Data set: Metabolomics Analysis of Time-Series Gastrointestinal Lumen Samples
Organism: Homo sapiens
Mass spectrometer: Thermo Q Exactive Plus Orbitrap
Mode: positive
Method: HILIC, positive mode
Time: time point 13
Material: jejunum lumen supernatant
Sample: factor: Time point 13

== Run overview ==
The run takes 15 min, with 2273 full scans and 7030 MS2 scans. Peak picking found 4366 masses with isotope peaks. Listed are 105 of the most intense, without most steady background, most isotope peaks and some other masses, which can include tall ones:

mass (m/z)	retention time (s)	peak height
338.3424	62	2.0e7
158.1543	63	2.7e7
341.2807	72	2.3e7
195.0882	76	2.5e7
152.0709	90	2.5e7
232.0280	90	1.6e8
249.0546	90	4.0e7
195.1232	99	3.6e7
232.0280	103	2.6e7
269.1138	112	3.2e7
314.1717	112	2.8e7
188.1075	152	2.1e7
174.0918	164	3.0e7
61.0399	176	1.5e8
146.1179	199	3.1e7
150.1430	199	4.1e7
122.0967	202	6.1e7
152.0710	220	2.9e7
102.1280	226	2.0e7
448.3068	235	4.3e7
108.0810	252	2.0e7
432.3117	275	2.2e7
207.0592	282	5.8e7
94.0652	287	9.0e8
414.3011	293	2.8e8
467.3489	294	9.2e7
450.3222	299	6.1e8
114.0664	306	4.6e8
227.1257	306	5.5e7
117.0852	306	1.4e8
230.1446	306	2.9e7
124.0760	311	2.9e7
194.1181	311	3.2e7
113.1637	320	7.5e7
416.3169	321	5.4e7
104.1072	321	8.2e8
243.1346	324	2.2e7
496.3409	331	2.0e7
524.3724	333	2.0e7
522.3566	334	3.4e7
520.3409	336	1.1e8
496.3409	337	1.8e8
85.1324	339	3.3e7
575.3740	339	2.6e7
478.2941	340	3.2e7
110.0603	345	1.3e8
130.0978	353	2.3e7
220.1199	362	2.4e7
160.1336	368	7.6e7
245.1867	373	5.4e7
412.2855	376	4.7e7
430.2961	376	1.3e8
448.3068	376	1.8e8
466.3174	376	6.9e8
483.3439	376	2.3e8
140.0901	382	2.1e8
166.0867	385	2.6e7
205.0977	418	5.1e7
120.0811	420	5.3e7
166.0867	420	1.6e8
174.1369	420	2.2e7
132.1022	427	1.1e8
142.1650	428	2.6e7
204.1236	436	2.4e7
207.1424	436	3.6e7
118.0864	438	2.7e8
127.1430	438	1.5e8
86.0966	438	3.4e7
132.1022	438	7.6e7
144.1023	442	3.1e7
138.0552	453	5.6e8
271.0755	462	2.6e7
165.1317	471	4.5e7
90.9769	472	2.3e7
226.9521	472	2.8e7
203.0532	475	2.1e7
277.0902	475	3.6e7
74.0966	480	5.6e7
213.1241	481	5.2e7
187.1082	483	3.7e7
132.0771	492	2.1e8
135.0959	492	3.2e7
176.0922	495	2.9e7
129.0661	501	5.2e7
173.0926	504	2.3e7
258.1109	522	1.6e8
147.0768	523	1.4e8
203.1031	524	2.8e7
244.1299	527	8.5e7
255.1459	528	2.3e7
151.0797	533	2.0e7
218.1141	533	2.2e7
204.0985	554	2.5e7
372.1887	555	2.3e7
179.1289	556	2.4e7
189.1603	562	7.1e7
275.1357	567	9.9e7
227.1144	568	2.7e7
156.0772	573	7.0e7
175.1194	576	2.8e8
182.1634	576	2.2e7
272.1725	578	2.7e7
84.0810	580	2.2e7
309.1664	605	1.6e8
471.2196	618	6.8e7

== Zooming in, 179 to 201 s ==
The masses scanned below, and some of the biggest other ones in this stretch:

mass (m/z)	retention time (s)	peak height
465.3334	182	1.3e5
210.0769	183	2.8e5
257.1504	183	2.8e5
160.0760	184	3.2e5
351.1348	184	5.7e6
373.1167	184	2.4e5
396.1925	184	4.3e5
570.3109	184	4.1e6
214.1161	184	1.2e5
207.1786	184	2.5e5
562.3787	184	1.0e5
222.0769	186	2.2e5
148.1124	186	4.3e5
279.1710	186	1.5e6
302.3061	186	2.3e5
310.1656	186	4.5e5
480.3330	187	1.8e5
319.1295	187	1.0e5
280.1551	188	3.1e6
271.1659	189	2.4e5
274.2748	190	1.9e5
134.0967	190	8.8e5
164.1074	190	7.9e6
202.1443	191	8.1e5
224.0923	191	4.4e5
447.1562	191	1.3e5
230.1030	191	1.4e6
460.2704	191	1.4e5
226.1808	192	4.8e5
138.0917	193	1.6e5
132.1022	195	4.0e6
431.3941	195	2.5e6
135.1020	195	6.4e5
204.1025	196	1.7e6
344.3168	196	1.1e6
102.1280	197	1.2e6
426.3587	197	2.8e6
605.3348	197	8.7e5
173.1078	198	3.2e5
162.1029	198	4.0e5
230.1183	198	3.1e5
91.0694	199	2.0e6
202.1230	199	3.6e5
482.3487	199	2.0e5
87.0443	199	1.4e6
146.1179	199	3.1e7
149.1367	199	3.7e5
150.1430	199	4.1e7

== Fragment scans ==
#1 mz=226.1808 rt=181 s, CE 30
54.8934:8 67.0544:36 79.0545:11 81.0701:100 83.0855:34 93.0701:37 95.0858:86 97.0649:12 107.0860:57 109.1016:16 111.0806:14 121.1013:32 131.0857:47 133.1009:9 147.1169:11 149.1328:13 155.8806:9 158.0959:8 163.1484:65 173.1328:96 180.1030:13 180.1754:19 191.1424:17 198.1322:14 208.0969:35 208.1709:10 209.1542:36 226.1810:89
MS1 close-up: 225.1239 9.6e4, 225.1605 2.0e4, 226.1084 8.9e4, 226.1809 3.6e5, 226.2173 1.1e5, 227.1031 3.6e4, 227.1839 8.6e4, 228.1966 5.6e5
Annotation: Composition C13H24NO2+; not identified further.
Peak assignments: 67.0544 = C5H7+ loss of C8H17NO2; 79.0545 = C6H7+ loss of C7H17NO2; 81.0701 = C6H9+ loss of C7H15NO2; 83.0855 = C6H11+ loss of C7H13NO2; 93.0701 = C7H9+ loss of C6H15NO2; 95.0858 = C7H11+ loss of C6H13NO2; 97.0649 = C6H9O+ loss of C7H15NO; 107.0860 = C8H11+ loss of C5H13NO2; 109.1016 = C8H13+ loss of C5H11NO2; 111.0806 = C7H11O+ loss of C6H13NO; 121.1013 = C9H13+ loss of C4H11NO2; 131.0857 = C10H11+; 133.1009 = C10H13+; 147.1169 = C11H15+; 149.1328 = C11H17+ loss of C2H7NO2; 163.1484 = C12H19+ loss of CH5NO2; 173.1328 = C13H17+ loss of 2 H2O + NH3; 180.1754 = C12H22N+ loss of CH2O2; 208.1709 = C13H22NO+ loss of H2O; 209.1542 = C13H21O2+ loss of NH3; 226.1810 = C13H24NO2+ precursor

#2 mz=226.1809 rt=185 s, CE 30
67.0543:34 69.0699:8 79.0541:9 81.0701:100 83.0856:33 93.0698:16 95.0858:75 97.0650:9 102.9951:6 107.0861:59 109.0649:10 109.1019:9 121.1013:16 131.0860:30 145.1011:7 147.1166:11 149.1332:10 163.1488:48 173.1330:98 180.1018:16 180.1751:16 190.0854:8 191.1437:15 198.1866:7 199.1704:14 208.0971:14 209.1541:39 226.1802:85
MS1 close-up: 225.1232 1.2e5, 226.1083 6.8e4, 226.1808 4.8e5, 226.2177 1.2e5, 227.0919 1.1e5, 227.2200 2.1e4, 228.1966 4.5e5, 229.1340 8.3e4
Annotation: Composition C13H24NO2+; not identified further.
Peak assignments: 67.0543 = C5H7+ loss of C8H17NO2; 69.0699 = C5H9+ loss of C8H15NO2; 79.0541 = C6H7+ loss of C7H17NO2; 81.0701 = C6H9+ loss of C7H15NO2; 83.0856 = C6H11+ loss of C7H13NO2; 93.0698 = C7H9+ loss of C6H15NO2; 95.0858 = C7H11+ loss of C6H13NO2; 97.0650 = C6H9O+ loss of C7H15NO; 107.0861 = C8H11+ loss of C5H13NO2; 109.0649 = C7H9O+ loss of C6H15NO; 109.1019 = C8H13+ loss of C5H11NO2; 121.1013 = C9H13+ loss of C4H11NO2; 131.0860 = C10H11+; 145.1011 = C11H13+; 147.1166 = C11H15+; 149.1332 = C11H17+ loss of C2H7NO2; 163.1488 = C12H19+ loss of CH5NO2; 173.1330 = C13H17+ loss of 2 H2O + NH3; 180.1751 = C12H22N+ loss of CH2O2; 191.1437 = C13H19O+ loss of H2O + NH3; 198.1866 = C12H24NO+ loss of CO; 199.1704 = C12H23O2+ loss of HCN; 209.1541 = C13H21O2+ loss of NH3; 226.1802 = C13H24NO2+ precursor

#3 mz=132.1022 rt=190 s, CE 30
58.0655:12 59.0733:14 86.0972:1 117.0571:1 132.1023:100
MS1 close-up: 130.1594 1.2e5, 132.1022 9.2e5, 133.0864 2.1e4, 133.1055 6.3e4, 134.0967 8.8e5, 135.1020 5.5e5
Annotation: Composition C6H14NO2+; not identified further.
Peak assignments: 58.0655 = C3H8N+ loss of C3H6O2; 86.0972 = C5H12N+ loss of CH2O2; 132.1023 = C6H14NO2+ precursor
Ranked candidates for C6H13NO2 [M+H]+: Alanine betaine, CC(C(=O)[O-])[N+](C)(C)C (27%); not listed (73%)

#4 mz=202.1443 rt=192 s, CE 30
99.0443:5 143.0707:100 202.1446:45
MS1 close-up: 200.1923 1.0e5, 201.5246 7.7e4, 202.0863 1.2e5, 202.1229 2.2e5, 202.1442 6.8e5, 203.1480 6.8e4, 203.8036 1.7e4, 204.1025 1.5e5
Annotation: Composition C10H20NO3+; not identified further.
Peak assignments: 99.0443 = C5H7O2+ loss of C5H13NO; 143.0707 = C7H11O3+ loss of C3H9N; 202.1446 = C10H20NO3+ precursor
Ranked candidates for C10H20NO3 [M]+: trimethyl-[2-(4-oxopentanoyloxy)ethyl]azanium, CC(=O)CCC(=O)OCC[N+](C)(C)C (35%); not listed (65%)

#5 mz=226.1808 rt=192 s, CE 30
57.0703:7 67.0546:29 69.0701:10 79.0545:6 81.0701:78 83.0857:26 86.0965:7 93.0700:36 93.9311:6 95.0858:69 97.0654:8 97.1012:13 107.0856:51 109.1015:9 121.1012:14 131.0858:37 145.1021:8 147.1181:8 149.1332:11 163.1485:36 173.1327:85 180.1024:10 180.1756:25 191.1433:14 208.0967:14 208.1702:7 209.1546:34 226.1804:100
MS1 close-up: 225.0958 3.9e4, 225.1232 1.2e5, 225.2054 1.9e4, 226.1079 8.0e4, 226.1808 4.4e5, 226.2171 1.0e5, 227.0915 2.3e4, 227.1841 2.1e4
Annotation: Composition C13H24NO2+; not identified further.
Peak assignments: 57.0703 = C4H9+ loss of C9H15NO2; 67.0546 = C5H7+ loss of C8H17NO2; 69.0701 = C5H9+ loss of C8H15NO2; 79.0545 = C6H7+ loss of C7H17NO2; 81.0701 = C6H9+ loss of C7H15NO2; 83.0857 = C6H11+ loss of C7H13NO2; 86.0965 = C5H12N+ loss of C8H12O2; 93.0700 = C7H9+ loss of C6H15NO2; 95.0858 = C7H11+ loss of C6H13NO2; 97.0654 = C6H9O+ loss of C7H15NO; 97.1012 = C7H13+ loss of C6H11NO2; 107.0856 = C8H11+ loss of C5H13NO2; 109.1015 = C8H13+ loss of C5H11NO2; 121.1012 = C9H13+ loss of C4H11NO2; 131.0858 = C10H11+; 145.1021 = C11H13+; 147.1181 = C11H15+; 149.1332 = C11H17+ loss of C2H7NO2; 163.1485 = C12H19+ loss of CH5NO2; 173.1327 = C13H17+ loss of 2 H2O + NH3; 180.1756 = C12H22N+ loss of CH2O2; 191.1433 = C13H19O+ loss of H2O + NH3; 208.1702 = C13H22NO+ loss of H2O; 209.1546 = C13H21O2+ loss of NH3; 226.1804 = C13H24NO2+ precursor

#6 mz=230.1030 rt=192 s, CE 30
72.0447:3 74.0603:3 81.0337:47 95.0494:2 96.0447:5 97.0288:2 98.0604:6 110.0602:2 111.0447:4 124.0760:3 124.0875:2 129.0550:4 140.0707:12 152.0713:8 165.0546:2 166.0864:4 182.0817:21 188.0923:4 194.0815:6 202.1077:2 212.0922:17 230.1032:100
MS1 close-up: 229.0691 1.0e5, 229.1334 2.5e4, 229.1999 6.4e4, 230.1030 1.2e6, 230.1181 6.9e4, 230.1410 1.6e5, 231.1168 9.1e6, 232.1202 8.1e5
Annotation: Composition C10H16NO5+; not identified further.
Peak assignments: 72.0447 = C3H6NO+ loss of C7H10O4; 74.0603 = C3H8NO+ loss of C7H8O4; 81.0337 = C5H5O+ loss of C5H11NO4; 95.0494 = C6H7O+ loss of C4H9NO4; 96.0447 = C5H6NO+ loss of C5H10O4; 97.0288 = C5H5O2+ loss of C5H11NO3; 98.0604 = C5H8NO+ loss of C5H8O4; 110.0602 = C6H8NO+ loss of C4H8O4; 111.0447 = C6H7O2+ loss of C4H9NO3; 124.0760 = C7H10NO+ loss of C3H6O4; 129.0550 = C6H9O3+ loss of C4H7NO2; 140.0707 = C7H10NO2+ loss of C3H6O3; 152.0713 = C8H10NO2+ loss of C2H6O3; 165.0546 = C9H9O3+; 166.0864 = C9H12NO2+ loss of CH2O2 + H2O; 182.0817 = C9H12NO3+ loss of CH4O2; 188.0923 = C8H14NO4+ loss of C2H2O; 194.0815 = C10H12NO3+ loss of 2 H2O; 202.1077 = C9H16NO4+ loss of CO; 212.0922 = C10H14NO4+ loss of H2O; 230.1032 = C10H16NO5+ precursor

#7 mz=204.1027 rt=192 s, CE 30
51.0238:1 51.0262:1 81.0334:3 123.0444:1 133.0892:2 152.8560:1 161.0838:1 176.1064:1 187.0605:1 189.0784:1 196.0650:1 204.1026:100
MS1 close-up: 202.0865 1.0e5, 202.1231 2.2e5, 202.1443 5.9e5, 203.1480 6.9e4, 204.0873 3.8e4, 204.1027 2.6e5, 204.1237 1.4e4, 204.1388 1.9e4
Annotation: Composition C12H14NO2+; not identified further.
Peak assignments: 51.0238 = C4H3+ loss of C8H11NO2; 81.0334 = C5H5O+ loss of C7H9NO; 123.0444 = C7H7O2+ loss of C5H7N; 133.0892 = C9H11N+•; 161.0838 = C10H11NO+•; 189.0784 = C11H11NO2+•; 204.1026 = C12H14NO2+ precursor
Ranked candidates for C12H13NO2 [M+H]+: 7-(Dimethylamino)-4-methylcoumarin, Cc1cc(=O)oc2cc(N(C)C)ccc12 (26%); not listed (74%)

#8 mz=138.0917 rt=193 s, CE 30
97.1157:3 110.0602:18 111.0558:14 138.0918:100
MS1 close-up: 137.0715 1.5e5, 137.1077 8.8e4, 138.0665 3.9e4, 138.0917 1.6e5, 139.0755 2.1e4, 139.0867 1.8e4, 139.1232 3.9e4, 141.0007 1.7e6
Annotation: Ion C8H12NO+, likely [M+H]+ of C8H11NO; structure open.
Peak assignments: 110.0602 = C6H8NO+ loss of C2H4; 138.0918 = C8H12NO+ precursor
Ranked candidates for C8H11NO [M+H]+: o-phenetidine, CCOc1ccccc1N (27%); p-phenetidine, CCOc1ccc(N)cc1 (5%); 3-ethoxyaniline, CCOc1cccc(N)c1 (5%); not listed (63%)

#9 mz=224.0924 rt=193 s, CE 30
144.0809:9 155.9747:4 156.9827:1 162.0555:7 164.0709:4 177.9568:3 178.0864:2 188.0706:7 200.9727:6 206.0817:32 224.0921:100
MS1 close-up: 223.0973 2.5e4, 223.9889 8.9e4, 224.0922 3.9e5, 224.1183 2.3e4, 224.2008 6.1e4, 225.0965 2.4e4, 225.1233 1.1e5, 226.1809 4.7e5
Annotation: Composition C11H14NO4+; not identified further.
Peak assignments: 144.0809 = C10H10N+ loss of CH4O4; 162.0555 = C9H8NO2+ loss of C2H6O2; 164.0709 = C9H10NO2+ loss of C2H4O2; 178.0864 = C10H12NO2+ loss of CH2O2; 188.0706 = C11H10NO2+ loss of 2 H2O; 206.0817 = C11H12NO3+ loss of H2O; 224.0921 = C11H14NO4+ precursor

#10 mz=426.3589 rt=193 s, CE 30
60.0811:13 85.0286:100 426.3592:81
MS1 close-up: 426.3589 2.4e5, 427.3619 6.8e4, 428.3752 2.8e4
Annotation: Level 3: CAR 18:1 | C25H47NO4 | [M+H]+. Double-bond position and branching are not determined.
Peak assignments: 60.0811 = C3H10N+; 85.0286 = C4H5O2+; 426.3592 = C25H48NO4+ precursor

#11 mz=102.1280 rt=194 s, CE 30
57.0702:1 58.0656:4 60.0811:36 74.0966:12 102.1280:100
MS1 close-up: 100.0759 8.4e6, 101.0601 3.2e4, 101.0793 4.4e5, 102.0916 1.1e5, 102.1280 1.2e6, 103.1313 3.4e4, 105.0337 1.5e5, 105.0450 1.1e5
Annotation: Composition C6H16N+; not identified further. Class: Organonitrogen compounds.
Peak assignments: 57.0702 = C4H9+ loss of C2H7N; 58.0656 = C3H8N+ loss of C3H8; 60.0811 = C3H10N+ loss of C3H6; 74.0966 = C4H12N+ loss of C2H4; 102.1280 = C6H16N+ precursor

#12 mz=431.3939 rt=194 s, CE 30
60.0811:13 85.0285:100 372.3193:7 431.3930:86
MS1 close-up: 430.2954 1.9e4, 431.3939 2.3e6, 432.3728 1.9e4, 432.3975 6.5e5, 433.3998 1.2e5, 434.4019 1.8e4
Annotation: Low-mass fragments fit 85.0285 C4H5O2+, 60.0811 C3H10N+. Commonly read as 85.0285 (the acylcarnitine marker), though other structures fit.

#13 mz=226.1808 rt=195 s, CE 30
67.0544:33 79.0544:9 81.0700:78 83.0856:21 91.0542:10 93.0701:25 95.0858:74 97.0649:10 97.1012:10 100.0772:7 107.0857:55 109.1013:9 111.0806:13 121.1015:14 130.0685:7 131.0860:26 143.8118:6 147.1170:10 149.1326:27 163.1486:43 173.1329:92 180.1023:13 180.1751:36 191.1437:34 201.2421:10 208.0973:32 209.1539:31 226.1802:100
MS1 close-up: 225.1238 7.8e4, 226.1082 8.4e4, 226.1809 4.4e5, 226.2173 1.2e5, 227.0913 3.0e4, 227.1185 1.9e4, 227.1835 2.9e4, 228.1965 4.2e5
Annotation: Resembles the [M+H-H2O]+ spectrum of Brassylic acid (O=C(O)CCCCCCCCCCCC(=O)O, m/z 227.1642); the precursor differs by +HN -O. That gives C13H24NO2+. Treat the relationship as a lead only.
Peak assignments: 79.0544 = C6H7+ loss of C7H17NO2; 81.0700 = C6H9+ loss of C7H15NO2; 83.0856 = C6H11+ loss of C7H13NO2; 91.0542 = C7H7+; 93.0701 = C7H9+ loss of C6H15NO2; 95.0858 = C7H11+ loss of C6H13NO2; 97.0649 = C6H9O+ loss of C7H15NO; 97.1012 = C7H13+ loss of C6H11NO2; 107.0857 = C8H11+ loss of C5H13NO2; 109.1013 = C8H13+ loss of C5H11NO2; 111.0806 = C7H11O+ loss of C6H13NO; 121.1015 = C9H13+ loss of C4H11NO2; 131.0860 = C10H11+; 147.1170 = C11H15+; 149.1326 = C11H17+ loss of C2H7NO2; 163.1486 = C12H19+ loss of CH5NO2; 173.1329 = C13H17+ loss of 2 H2O + NH3; 180.1751 = C12H22N+ loss of CH2O2; 191.1437 = C13H19O+ loss of H2O + NH3; 209.1539 = C13H21O2+ loss of NH3; 226.1802 = C13H24NO2+ precursor

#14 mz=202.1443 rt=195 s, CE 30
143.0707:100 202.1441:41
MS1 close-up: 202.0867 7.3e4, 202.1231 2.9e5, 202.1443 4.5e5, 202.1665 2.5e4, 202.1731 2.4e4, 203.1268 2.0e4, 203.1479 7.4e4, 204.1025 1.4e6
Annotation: Composition C10H20NO3+; not identified further.
Peak assignments: 143.0707 = C7H11O3+ loss of C3H9N; 202.1441 = C10H20NO3+ precursor
Ranked candidates for C10H20NO3 [M]+: trimethyl-[2-(4-oxopentanoyloxy)ethyl]azanium, CC(=O)CCC(=O)OCC[N+](C)(C)C (35%); not listed (65%)

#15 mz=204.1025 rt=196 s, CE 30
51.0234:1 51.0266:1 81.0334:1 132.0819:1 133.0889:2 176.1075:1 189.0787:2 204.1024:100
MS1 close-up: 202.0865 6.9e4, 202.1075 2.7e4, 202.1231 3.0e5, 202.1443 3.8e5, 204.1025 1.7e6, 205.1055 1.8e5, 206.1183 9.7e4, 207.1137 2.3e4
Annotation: Composition C12H14NO2+; not identified further.
Peak assignments: 51.0234 = C4H3+ loss of C8H11NO2; 81.0334 = C5H5O+ loss of C7H9NO; 132.0819 = C9H10N+ loss of C3H4O2; 133.0889 = C9H11N+•; 176.1075 = C11H14NO+ loss of CO; 189.0787 = C11H11NO2+•; 204.1024 = C12H14NO2+ precursor
Ranked candidates for C12H13NO2 [M+H]+: 7-(Dimethylamino)-4-methylcoumarin, Cc1cc(=O)oc2cc(N(C)C)ccc12 (26%); 6-methoxy-2,8-dimethyl-1H-quinolin-4-one, COc1cc(C)c2[nH]c(C)cc(=O)c2c1 (4%); not listed (70%)

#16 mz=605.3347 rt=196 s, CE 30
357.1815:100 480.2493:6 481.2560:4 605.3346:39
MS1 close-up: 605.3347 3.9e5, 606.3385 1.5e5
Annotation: Ion C34H45N4O6+, likely [M+H]+ of C34H44N4O6; structure open. Class: Tetrapyrroles and derivatives.
Peak assignments: 357.1815 = C20H25N2O4+; 480.2493 = C27H34N3O5+ loss of C7H11NO; 605.3346 = C34H45N4O6+ precursor

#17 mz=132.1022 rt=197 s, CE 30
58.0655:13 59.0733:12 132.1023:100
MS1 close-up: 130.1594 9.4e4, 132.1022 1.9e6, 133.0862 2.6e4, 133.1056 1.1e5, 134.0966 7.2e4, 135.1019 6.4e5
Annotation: Composition C6H14NO2+; not identified further. Class: Carboxylic acids and derivatives.
Peak assignments: 58.0655 = C3H8N+ loss of C3H6O2; 132.1023 = C6H14NO2+ precursor

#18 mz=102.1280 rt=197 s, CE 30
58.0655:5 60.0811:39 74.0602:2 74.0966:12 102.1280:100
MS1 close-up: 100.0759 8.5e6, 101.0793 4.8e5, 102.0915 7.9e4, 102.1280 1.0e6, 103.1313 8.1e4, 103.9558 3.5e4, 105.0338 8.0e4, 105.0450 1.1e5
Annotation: Composition C6H16N+; not identified further. Class: Organonitrogen compounds.
Peak assignments: 58.0655 = C3H8N+ loss of C3H8; 60.0811 = C3H10N+ loss of C3H6; 74.0966 = C4H12N+ loss of C2H4; 102.1280 = C6H16N+ precursor

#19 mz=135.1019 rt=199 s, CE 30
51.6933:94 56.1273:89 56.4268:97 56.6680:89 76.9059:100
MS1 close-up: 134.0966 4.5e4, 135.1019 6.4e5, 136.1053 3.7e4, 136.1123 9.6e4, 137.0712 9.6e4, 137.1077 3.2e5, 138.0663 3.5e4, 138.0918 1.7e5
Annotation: Composition C6H15O3+; not identified further. A better scan would help confirm this. Some main peaks are unassigned, so the spectrum may be mixed.

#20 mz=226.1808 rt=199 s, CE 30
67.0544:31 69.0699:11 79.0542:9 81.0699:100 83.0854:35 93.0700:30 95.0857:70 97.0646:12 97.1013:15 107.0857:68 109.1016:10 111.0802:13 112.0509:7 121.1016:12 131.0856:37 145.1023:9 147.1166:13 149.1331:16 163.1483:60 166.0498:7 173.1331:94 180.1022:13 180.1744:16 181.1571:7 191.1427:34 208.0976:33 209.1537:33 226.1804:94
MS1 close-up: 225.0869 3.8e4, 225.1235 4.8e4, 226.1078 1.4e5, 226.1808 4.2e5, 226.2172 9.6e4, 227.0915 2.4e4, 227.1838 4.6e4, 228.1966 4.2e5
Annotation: Composition C13H24NO2+; not identified further.
Peak assignments: 67.0544 = C5H7+ loss of C8H17NO2; 69.0699 = C5H9+ loss of C8H15NO2; 79.0542 = C6H7+ loss of C7H17NO2; 81.0699 = C6H9+ loss of C7H15NO2; 83.0854 = C6H11+ loss of C7H13NO2; 93.0700 = C7H9+ loss of C6H15NO2; 95.0857 = C7H11+ loss of C6H13NO2; 97.0646 = C6H9O+ loss of C7H15NO; 97.1013 = C7H13+ loss of C6H11NO2; 107.0857 = C8H11+ loss of C5H13NO2; 109.1016 = C8H13+ loss of C5H11NO2; 111.0802 = C7H11O+ loss of C6H13NO; 121.1016 = C9H13+ loss of C4H11NO2; 131.0856 = C10H11+; 145.1023 = C11H13+; 147.1166 = C11H15+; 149.1331 = C11H17+ loss of C2H7NO2; 163.1483 = C12H19+ loss of CH5NO2; 173.1331 = C13H17+ loss of 2 H2O + NH3; 180.1744 = C12H22N+ loss of CH2O2; 191.1427 = C13H19O+ loss of H2O + NH3; 209.1537 = C13H21O2+ loss of NH3; 226.1804 = C13H24NO2+ precursor

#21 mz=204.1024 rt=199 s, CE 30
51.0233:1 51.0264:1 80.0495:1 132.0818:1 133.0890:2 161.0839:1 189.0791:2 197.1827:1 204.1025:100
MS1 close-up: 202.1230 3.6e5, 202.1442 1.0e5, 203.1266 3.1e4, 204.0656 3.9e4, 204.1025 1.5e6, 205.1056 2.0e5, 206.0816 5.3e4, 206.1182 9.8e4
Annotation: Composition C12H14NO2+; not identified further.
Peak assignments: 51.0233 = C4H3+ loss of C8H11NO2; 80.0495 = C5H6N+ loss of C7H8O2; 132.0818 = C9H10N+ loss of C3H4O2; 133.0890 = C9H11N+•; 161.0839 = C10H11NO+•; 189.0791 = C11H11NO2+•; 204.1025 = C12H14NO2+ precursor
Ranked candidates for C12H13NO2 [M+H]+: 7-(Dimethylamino)-4-methylcoumarin, Cc1cc(=O)oc2cc(N(C)C)ccc12 (37%); not listed (63%)

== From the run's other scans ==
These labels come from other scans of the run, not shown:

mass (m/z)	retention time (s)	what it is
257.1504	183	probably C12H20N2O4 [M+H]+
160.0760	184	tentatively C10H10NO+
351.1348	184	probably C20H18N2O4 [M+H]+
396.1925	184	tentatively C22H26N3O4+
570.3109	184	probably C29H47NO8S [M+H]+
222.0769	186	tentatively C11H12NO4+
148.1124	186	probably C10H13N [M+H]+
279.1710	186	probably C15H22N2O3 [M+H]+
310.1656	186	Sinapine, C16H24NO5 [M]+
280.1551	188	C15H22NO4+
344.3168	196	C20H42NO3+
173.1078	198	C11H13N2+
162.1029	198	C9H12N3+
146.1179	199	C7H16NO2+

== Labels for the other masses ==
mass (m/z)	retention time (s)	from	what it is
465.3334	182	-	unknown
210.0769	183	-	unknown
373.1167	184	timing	probably [M+Na]+ of the molecule that gives 351.1348 (C20H18N2O4)
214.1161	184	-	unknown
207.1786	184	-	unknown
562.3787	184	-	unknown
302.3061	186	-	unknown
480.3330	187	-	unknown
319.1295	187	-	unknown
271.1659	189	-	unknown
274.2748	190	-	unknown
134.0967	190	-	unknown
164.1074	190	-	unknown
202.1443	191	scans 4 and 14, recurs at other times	C10H20NO3+ (perhaps background, or a peak's tail)
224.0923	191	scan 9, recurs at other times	C11H14NO4+ (perhaps background, or a peak's tail)
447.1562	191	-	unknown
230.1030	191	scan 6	C10H16NO5+
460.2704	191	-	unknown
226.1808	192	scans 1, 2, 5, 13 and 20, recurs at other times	C13H24NO2+ (perhaps background, or a peak's tail)
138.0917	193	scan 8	probably C8H11NO [M+H]+
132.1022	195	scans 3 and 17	C6H14NO2+
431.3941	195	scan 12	unknown
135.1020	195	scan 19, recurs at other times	probably C6H15O3+ (the spectrum may be mixed) (perhaps background, or a peak's tail)
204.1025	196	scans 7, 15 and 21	C12H14NO2+
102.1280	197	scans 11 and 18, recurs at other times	C6H16N+ (perhaps background, or a peak's tail)
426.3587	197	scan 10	CAR 18:1, C25H47NO4 [M+H]+
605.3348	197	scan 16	probably C34H44N4O6 [M+H]+
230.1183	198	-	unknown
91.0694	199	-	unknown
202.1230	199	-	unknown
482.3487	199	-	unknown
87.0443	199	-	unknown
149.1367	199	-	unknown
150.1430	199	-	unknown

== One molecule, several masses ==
- At 184 s, 2 masses probably come from one molecule, C20H18N2O4: 351.1348 [M+H]+ and 373.1167 [M+Na]+.